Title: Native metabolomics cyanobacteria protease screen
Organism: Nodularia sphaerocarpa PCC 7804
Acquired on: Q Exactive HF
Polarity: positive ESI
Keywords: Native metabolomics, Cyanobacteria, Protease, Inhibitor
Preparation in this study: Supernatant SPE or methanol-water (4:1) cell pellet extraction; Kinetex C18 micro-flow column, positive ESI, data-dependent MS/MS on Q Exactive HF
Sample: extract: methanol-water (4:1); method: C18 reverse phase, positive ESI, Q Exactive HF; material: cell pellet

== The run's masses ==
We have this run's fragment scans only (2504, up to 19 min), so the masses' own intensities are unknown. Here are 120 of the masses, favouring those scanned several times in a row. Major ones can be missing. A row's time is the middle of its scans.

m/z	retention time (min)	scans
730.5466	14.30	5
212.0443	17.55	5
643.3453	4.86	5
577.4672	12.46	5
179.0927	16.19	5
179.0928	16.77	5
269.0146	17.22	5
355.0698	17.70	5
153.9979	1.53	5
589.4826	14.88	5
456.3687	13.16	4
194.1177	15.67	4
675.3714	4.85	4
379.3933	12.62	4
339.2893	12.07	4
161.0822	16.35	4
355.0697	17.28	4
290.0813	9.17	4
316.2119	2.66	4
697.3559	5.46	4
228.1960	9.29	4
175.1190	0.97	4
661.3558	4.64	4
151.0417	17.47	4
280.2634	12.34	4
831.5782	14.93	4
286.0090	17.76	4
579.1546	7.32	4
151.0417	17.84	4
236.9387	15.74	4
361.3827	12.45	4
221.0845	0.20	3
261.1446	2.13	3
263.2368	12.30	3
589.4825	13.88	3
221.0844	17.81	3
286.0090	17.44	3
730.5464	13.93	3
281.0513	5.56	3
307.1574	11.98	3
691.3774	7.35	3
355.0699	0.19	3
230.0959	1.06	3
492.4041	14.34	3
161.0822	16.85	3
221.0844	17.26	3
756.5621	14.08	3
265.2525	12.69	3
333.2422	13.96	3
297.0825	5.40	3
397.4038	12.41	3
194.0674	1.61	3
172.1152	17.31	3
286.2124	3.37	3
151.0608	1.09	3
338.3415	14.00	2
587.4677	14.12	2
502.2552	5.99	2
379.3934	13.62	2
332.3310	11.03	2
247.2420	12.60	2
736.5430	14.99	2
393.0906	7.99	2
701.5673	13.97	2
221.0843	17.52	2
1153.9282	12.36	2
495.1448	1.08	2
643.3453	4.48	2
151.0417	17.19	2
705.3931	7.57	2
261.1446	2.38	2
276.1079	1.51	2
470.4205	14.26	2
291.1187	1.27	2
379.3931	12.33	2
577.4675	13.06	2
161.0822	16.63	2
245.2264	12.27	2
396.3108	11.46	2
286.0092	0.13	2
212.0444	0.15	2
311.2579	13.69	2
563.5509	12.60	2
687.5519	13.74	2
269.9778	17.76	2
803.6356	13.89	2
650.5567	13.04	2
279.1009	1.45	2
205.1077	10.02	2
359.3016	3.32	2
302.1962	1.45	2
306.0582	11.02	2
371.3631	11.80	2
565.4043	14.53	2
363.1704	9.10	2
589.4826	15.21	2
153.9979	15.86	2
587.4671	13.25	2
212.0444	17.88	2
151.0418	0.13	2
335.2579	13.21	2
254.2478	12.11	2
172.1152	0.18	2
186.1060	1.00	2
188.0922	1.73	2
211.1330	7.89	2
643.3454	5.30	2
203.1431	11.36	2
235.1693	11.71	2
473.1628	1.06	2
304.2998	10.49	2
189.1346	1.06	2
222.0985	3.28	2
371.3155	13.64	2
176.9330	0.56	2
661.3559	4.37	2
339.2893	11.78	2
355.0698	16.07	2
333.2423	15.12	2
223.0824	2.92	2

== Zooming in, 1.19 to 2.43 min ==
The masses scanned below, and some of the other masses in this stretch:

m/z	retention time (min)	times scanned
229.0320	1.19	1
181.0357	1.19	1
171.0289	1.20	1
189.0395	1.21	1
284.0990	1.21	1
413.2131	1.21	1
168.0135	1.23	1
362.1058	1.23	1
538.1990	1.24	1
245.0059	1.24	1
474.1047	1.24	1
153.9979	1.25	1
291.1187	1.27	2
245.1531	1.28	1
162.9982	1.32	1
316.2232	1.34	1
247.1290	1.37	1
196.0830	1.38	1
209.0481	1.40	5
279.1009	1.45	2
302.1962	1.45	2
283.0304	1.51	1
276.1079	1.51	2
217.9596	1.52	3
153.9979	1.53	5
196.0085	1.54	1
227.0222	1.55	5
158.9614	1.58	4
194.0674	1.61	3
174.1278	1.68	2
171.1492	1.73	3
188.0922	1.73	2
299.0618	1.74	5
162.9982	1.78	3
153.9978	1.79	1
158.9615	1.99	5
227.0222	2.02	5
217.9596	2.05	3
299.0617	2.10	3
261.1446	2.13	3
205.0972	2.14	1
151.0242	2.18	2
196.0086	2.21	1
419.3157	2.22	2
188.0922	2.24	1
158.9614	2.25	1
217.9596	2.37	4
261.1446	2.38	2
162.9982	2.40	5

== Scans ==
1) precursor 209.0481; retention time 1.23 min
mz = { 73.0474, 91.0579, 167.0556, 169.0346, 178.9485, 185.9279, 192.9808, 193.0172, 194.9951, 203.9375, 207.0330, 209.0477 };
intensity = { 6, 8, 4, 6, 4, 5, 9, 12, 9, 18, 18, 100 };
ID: Reads as siloxane background ion. This scan alone may not settle the call.

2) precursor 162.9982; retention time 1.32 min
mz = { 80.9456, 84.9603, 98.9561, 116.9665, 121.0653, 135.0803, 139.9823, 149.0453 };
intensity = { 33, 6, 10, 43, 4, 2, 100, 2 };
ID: Reads as inorganic or metal-containing ion.

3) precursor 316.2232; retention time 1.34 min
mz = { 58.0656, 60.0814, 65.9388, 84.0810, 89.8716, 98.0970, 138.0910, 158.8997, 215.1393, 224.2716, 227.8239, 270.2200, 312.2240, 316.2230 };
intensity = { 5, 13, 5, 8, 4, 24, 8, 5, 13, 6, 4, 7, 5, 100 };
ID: Ion formula probably C15H30N3O4+.
Peak formulas, by exact mass: 316.2230 = C15H30N3O4+ precursor; 215.1393 = C10H19N2O3+; 138.0910 = C8H12NO+; 98.0970 = C6H12N+; 84.0810 = C5H10N+; 60.0814 = C3H10N+; 58.0656 = C3H8N+

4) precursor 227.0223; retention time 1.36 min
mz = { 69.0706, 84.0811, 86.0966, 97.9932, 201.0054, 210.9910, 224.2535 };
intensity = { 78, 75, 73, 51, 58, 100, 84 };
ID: Reads as inorganic or metal-containing ion. This scan alone may not settle the call.

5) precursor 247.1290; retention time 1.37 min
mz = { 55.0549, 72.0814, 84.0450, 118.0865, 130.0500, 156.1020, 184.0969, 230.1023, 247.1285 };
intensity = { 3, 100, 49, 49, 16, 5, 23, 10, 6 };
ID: [M+H]+ of C10H18N2O5, probably gamma-glutamylvaline, CC(C)C(NC(=O)CCC(N)C(=O)O)C(=O)O.
Peak formulas, by exact mass: 247.1285 = C10H19N2O5+ precursor; 230.1023 = C10H16NO5+ (NH3 lost); 184.0969 = C9H14NO3+ (CH5NO2 lost); 156.1020 = C8H14NO2+ (C2H5NO3 lost); 130.0500 = C5H8NO3+ (*C(=O)CCC(N)C(=O)O); 118.0865 = C5H12NO2+ (*NC(C(=O)O)C(C)C); 84.0450 = C4H6NO+; 72.0814 = C4H10N+ valine immonium
Candidates for C10H18N2O5 [M+H]+, with the chance of each: gamma-glutamylvaline, CC(C)C(NC(=O)CCC(N)C(=O)O)C(=O)O (71%); 2-amino-5-[[(1S)-1-carboxybutyl]amino]-5-oxopentanoic acid, CCCC(NC(=O)CCC(N)C(=O)O)C(=O)O (4%); not listed (25%)

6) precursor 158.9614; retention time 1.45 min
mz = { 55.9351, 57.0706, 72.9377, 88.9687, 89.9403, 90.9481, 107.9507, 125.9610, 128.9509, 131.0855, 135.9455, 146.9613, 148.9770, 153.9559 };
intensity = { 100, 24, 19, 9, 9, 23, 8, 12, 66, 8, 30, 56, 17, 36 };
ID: Reads as salt cluster ion.

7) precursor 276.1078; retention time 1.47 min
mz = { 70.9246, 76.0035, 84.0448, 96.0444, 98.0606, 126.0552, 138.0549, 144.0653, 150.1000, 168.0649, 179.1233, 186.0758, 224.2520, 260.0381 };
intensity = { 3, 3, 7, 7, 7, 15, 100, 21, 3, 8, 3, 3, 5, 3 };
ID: [M+H-H2O]+ of C11H19NO8, probably N-Acetylmuramic Acid, CC(=O)NC1C(O)OC(CO)C(O)C1OC(C)C(=O)O.
Peak formulas, by exact mass: 144.0653 = C6H10NO3+; 138.0549 = C7H8NO2+; 126.0552 = C6H8NO2+; 98.0606 = C5H8NO+; 96.0444 = C5H6NO+; 84.0448 = C4H6NO+
Candidates, with the chance of each: N-Acetylmuramic Acid, CC(=O)NC1C(O)OC(CO)C(O)C1OC(C)C(=O)O as [M+H-H2O]+ (76%); CC(O)=NC1C2OCC(O2)C(O)C1OC(C)C(=O)O as [M+H]+ (13%); not listed (11%)

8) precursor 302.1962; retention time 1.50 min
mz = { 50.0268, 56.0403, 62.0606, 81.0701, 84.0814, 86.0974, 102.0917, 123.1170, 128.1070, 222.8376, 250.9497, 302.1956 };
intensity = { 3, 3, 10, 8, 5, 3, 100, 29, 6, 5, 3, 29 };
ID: [M+H]+ of C15H27NO5; best candidate, uncertain: CC1(C)CC(OC(=O)CCC(=O)O)CC(C)(C)N1CCO.
Peak formulas, by exact mass: 302.1956 = C15H28NO5+ precursor; 128.1070 = C7H14NO+; 123.1170 = C9H15+; 102.0917 = C5H12NO+; 84.0814 = C5H10N+; 81.0701 = C6H9+; 62.0606 = C2H8NO+
Candidates for C15H27NO5 [M+H]+, with the chance of each: CC1(C)CC(OC(=O)CCC(=O)O)CC(C)(C)N1CCO (70%); not listed (30%)

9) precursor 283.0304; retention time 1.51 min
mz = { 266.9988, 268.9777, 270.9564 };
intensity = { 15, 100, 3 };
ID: Reads as inorganic or metal-containing ion.

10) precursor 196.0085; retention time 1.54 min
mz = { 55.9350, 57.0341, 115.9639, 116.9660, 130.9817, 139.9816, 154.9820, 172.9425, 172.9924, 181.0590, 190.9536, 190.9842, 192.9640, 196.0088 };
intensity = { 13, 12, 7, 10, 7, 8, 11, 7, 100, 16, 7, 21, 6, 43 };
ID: Reads as inorganic or metal-containing ion.

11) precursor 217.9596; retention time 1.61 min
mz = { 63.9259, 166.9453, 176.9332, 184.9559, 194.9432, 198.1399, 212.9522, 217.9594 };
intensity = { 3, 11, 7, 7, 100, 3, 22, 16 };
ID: Reads as inorganic or metal-containing ion.

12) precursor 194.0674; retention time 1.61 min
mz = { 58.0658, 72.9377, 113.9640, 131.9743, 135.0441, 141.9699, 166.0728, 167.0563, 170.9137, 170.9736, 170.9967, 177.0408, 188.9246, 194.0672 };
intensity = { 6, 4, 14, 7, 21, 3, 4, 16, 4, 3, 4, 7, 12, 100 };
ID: [M+H]+ of C7H7N5O2; best candidate, uncertain: 6-(hydroxymethyl)-2-imino-1H-pteridin-4-ol, N=c1nc(O)c2nc(CO)cnc2[nH]1.

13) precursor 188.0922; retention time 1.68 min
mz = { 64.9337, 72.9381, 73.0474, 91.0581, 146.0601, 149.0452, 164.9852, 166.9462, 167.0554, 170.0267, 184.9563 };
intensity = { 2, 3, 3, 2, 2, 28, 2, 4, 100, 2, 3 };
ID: Reads as siloxane background ion.

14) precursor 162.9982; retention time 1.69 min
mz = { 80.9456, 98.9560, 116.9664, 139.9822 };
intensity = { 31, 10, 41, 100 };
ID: Reads as inorganic or metal-containing ion.

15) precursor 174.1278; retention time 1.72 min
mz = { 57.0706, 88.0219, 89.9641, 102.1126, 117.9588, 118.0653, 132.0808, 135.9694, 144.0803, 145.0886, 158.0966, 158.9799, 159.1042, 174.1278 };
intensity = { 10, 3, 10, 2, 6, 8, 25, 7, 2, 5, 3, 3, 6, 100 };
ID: [M+H]+ of C12H15N; best candidate, uncertain: 2,2,4-Trimethyl-1,2-dihydroquinoline, CC1=CC(C)(C)Nc2ccccc21.
Peak formulas, by exact mass: 174.1278 = C12H16N+ precursor; 159.1042 = C11H13N+•; 158.0966 = C11H12N+ (CH4 lost); 145.0886 = C10H11N+•; 144.0803 = C10H10N+ (C2H6 lost); 132.0808 = C9H10N+ (C3H6 lost); 118.0653 = C8H8N+ (C4H8 lost); 57.0706 = C4H9+
Candidates for C12H15N [M+H]+, with the chance of each: 2,2,4-Trimethyl-1,2-dihydroquinoline, CC1=CC(C)(C)Nc2ccccc21 (64%); 3-tert-butyl-1H-indole, CC(C)(C)c1c[nH]c2ccccc12 (6%); 2-tert-butyl-3H-indole, CC(C)(C)C1=Nc2ccccc2C1 (4%); not listed (26%)

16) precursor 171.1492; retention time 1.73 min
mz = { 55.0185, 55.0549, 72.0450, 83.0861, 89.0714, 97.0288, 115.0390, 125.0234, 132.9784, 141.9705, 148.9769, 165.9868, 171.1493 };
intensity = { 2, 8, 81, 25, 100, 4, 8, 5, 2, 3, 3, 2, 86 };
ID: C9H19N2O+; most likely C9H18N2O as [M+H]+. No structure assigned.
Peak formulas, by exact mass: 171.1493 = C9H19N2O+ precursor; 89.0714 = C3H9N2O+ (C6H10 lost); 83.0861 = C6H11+ (C3H8N2O lost); 72.0450 = C3H6NO+ (C6H13N lost); 55.0549 = C4H7+
Candidates for C9H18N2O [M+H]+, with the chance of each: 3-Cyclohexyl-1,1-dimethylurea, CN(C)C(=O)NC1CCCCC1 (28%); not listed (72%)

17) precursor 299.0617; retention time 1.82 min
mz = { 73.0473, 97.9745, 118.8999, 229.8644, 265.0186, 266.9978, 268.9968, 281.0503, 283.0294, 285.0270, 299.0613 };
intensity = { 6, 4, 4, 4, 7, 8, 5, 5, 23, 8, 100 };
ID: Reads as metal adduct ion.

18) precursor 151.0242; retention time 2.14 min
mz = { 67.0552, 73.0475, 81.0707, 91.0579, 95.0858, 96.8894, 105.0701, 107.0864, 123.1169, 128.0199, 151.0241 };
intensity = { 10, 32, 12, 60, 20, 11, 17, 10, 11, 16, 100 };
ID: No formula scored well. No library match.

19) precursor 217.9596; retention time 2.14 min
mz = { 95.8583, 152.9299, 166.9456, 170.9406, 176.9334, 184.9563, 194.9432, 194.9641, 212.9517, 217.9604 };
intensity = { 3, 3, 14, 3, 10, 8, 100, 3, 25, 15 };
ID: Reads as inorganic or metal-containing ion.

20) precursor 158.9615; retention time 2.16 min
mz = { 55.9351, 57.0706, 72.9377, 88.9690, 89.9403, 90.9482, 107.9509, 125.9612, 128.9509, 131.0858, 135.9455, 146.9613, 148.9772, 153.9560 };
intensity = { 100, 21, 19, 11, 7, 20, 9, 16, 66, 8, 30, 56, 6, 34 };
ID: Reads as salt cluster ion.

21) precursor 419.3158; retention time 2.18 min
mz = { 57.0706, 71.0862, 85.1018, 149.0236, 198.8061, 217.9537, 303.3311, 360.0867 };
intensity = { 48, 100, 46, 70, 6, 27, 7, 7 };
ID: Fragments with one fitting formula: 85.1018 C6H13+, 71.0862 C5H11+. No formula scored well. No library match.

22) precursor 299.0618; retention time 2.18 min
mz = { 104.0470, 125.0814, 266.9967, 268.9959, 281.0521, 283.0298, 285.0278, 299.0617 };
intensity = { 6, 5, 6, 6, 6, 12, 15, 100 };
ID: Reads as metal adduct ion.

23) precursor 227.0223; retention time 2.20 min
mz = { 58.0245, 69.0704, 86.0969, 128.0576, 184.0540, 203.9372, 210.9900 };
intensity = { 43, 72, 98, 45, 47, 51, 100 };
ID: Reads as inorganic or metal-containing ion. This scan alone may not settle the call.

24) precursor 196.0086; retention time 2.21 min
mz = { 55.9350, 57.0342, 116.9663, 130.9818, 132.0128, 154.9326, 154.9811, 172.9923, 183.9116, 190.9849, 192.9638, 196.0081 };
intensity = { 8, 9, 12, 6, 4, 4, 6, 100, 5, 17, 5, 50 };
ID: Reads as inorganic or metal-containing ion.

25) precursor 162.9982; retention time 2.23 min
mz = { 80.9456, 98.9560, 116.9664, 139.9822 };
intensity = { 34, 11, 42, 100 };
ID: Reads as inorganic or metal-containing ion.

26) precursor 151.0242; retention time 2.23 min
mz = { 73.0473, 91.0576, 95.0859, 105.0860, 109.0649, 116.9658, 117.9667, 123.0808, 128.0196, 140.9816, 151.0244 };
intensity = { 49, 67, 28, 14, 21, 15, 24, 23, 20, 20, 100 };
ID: No formula scored well. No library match.

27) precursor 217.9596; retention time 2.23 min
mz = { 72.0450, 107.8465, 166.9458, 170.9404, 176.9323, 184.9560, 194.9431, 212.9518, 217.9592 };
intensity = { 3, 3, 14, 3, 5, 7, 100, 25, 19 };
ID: Reads as inorganic or metal-containing ion.

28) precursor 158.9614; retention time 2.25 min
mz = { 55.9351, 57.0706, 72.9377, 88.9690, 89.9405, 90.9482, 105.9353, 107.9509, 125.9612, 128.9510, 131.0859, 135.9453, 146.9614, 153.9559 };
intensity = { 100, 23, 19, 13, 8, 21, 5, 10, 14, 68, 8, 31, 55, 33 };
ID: Reads as salt cluster ion.

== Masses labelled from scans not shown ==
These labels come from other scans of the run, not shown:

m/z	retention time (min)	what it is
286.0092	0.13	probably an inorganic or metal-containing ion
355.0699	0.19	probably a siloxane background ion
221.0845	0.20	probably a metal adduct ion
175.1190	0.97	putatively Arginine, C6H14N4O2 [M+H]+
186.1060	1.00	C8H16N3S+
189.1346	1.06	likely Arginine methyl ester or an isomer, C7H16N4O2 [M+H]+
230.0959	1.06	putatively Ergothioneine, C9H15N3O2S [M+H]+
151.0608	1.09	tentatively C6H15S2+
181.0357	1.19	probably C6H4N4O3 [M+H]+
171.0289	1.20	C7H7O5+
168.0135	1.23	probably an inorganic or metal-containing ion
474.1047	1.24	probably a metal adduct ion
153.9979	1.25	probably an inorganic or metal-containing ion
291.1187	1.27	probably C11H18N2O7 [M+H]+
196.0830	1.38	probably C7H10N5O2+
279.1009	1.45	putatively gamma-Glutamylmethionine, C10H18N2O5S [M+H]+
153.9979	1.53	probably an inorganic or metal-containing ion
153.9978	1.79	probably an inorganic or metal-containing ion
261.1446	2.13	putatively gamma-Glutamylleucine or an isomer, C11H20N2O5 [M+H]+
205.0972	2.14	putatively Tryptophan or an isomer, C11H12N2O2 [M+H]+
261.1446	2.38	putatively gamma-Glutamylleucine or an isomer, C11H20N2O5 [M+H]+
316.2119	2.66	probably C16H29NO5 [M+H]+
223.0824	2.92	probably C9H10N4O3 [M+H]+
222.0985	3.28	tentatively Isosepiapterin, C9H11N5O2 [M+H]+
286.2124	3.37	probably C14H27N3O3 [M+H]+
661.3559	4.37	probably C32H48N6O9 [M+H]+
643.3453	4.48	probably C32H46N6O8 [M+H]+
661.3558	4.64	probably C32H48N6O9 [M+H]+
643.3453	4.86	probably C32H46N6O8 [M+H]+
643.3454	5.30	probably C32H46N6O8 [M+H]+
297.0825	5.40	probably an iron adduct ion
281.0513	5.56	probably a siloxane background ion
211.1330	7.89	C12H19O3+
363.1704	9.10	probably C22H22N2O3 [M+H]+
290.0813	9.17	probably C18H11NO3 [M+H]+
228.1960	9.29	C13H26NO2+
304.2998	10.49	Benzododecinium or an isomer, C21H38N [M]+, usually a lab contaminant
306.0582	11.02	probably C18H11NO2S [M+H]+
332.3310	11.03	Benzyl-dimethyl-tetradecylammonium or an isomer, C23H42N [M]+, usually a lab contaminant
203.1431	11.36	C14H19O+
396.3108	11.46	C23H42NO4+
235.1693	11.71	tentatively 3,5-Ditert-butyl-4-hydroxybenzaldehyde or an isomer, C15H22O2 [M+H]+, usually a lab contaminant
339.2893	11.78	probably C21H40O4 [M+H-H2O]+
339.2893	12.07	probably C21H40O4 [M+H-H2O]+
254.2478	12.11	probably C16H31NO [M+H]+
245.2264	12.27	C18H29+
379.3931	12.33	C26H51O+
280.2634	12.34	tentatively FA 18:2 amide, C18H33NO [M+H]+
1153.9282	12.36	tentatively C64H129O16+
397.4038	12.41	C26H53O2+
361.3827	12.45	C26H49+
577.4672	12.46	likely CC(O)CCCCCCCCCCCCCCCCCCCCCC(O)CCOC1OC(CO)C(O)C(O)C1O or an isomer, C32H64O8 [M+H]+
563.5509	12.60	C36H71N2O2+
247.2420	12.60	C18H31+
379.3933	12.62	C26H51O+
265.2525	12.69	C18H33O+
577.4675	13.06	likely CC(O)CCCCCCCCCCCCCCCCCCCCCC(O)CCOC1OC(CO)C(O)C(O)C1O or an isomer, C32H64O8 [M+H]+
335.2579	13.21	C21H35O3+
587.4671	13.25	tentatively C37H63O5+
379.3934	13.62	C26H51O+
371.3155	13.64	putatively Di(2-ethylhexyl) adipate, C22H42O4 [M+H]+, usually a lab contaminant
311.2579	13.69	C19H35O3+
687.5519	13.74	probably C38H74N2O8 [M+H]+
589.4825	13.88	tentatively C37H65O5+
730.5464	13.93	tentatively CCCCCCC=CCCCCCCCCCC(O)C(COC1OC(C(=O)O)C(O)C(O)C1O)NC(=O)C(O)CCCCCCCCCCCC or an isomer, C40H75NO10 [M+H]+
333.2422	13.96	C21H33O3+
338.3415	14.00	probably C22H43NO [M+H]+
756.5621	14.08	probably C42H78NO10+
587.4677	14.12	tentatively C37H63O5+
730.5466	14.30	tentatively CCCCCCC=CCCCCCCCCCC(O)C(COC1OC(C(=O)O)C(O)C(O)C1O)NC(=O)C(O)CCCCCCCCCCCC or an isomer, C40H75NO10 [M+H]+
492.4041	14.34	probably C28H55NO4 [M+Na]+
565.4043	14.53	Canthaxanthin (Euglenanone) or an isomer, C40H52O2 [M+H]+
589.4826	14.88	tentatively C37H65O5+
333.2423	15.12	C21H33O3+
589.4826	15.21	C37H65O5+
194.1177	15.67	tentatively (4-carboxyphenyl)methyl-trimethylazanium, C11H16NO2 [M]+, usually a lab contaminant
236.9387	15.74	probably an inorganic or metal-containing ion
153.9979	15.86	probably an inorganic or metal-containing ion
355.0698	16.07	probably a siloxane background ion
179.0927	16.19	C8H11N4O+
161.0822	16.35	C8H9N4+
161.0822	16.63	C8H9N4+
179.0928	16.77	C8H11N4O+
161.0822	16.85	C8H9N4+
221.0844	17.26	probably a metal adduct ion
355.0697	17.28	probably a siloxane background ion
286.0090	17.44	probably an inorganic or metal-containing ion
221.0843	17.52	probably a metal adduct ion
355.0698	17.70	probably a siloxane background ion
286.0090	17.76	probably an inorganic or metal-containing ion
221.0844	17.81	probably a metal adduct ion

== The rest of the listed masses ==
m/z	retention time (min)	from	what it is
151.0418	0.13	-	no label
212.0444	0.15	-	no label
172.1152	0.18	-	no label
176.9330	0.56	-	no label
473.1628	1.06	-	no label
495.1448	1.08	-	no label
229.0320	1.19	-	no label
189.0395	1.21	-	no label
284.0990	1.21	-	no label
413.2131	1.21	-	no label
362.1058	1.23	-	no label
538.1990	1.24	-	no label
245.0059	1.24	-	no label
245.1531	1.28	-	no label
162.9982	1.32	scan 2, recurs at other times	probably an inorganic or metal-containing ion (perhaps background, or a peak's tail)
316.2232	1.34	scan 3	tentatively C15H30N3O4+
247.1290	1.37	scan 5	likely gamma-glutamylvaline, C10H18N2O5 [M+H]+
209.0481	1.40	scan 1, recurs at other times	probably a siloxane background ion (perhaps background, or a peak's tail)
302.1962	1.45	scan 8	tentatively CC1(C)CC(OC(=O)CCC(=O)O)CC(C)(C)N1CCO, C15H27NO5 [M+H]+, usually a lab contaminant
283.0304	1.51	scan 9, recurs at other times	probably an inorganic or metal-containing ion (perhaps background, or a peak's tail)
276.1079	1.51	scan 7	likely N-Acetylmuramic Acid, C11H19NO8 [M+H-H2O]+
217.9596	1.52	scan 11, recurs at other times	probably an inorganic or metal-containing ion (perhaps background, or a peak's tail)
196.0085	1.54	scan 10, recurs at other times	probably an inorganic or metal-containing ion (perhaps background, or a peak's tail)
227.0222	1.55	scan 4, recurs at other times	probably an inorganic or metal-containing ion (perhaps background, or a peak's tail)
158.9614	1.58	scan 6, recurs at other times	probably a salt cluster ion (perhaps background, or a peak's tail)
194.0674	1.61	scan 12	tentatively 6-(hydroxymethyl)-2-imino-1H-pteridin-4-ol, C7H7N5O2 [M+H]+
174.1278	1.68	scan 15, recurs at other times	tentatively 2,2,4-Trimethyl-1,2-dihydroquinoline, C12H15N [M+H]+, usually a lab contaminant (perhaps background, or a peak's tail)
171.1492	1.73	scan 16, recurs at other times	probably C9H18N2O [M+H]+ (perhaps background, or a peak's tail)
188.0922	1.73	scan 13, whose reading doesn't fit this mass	no label
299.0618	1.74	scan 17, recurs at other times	probably a metal adduct ion (perhaps background, or a peak's tail)
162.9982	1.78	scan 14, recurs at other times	probably an inorganic or metal-containing ion (perhaps background, or a peak's tail)
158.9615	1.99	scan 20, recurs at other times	probably a salt cluster ion (perhaps background, or a peak's tail)
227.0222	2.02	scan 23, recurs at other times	probably an inorganic or metal-containing ion (perhaps background, or a peak's tail)
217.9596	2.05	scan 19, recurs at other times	probably an inorganic or metal-containing ion (perhaps background, or a peak's tail)
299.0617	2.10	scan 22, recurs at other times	probably a metal adduct ion (perhaps background, or a peak's tail)
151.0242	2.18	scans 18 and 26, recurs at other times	no label (perhaps background, or a peak's tail)
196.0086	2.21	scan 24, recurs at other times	probably an inorganic or metal-containing ion (perhaps background, or a peak's tail)
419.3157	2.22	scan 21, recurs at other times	no label (perhaps background, or a peak's tail)
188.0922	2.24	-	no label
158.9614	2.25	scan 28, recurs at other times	probably a salt cluster ion (perhaps background, or a peak's tail)
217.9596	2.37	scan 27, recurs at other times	probably an inorganic or metal-containing ion (perhaps background, or a peak's tail)
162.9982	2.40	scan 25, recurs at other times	probably an inorganic or metal-containing ion (perhaps background, or a peak's tail)
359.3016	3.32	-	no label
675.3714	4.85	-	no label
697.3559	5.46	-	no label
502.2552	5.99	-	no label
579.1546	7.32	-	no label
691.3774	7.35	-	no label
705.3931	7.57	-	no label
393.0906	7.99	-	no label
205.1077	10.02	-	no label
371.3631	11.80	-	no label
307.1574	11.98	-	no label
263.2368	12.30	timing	probably [M+H-NH3]+ of the molecule that gives 280.2634 (tentatively FA 18:2 amide)
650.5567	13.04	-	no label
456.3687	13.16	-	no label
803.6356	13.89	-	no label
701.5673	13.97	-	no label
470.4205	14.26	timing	probably [M+H]+ of the molecule that gives 492.4041 (C28H55NO4)
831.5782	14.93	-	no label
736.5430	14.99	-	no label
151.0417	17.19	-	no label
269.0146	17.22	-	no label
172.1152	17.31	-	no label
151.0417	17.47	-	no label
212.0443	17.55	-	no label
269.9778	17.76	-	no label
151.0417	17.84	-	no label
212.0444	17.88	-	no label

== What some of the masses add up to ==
- At 12.34 min, 2 masses probably come from one molecule, tentatively FA 18:2 amide (C18H33NO): 280.2634 [M+H]+ and 263.2368 [M+H-NH3]+.
- At 14.34 min, 2 masses probably come from one molecule, C28H55NO4: 492.4041 [M+Na]+ and 470.4205 [M+H]+.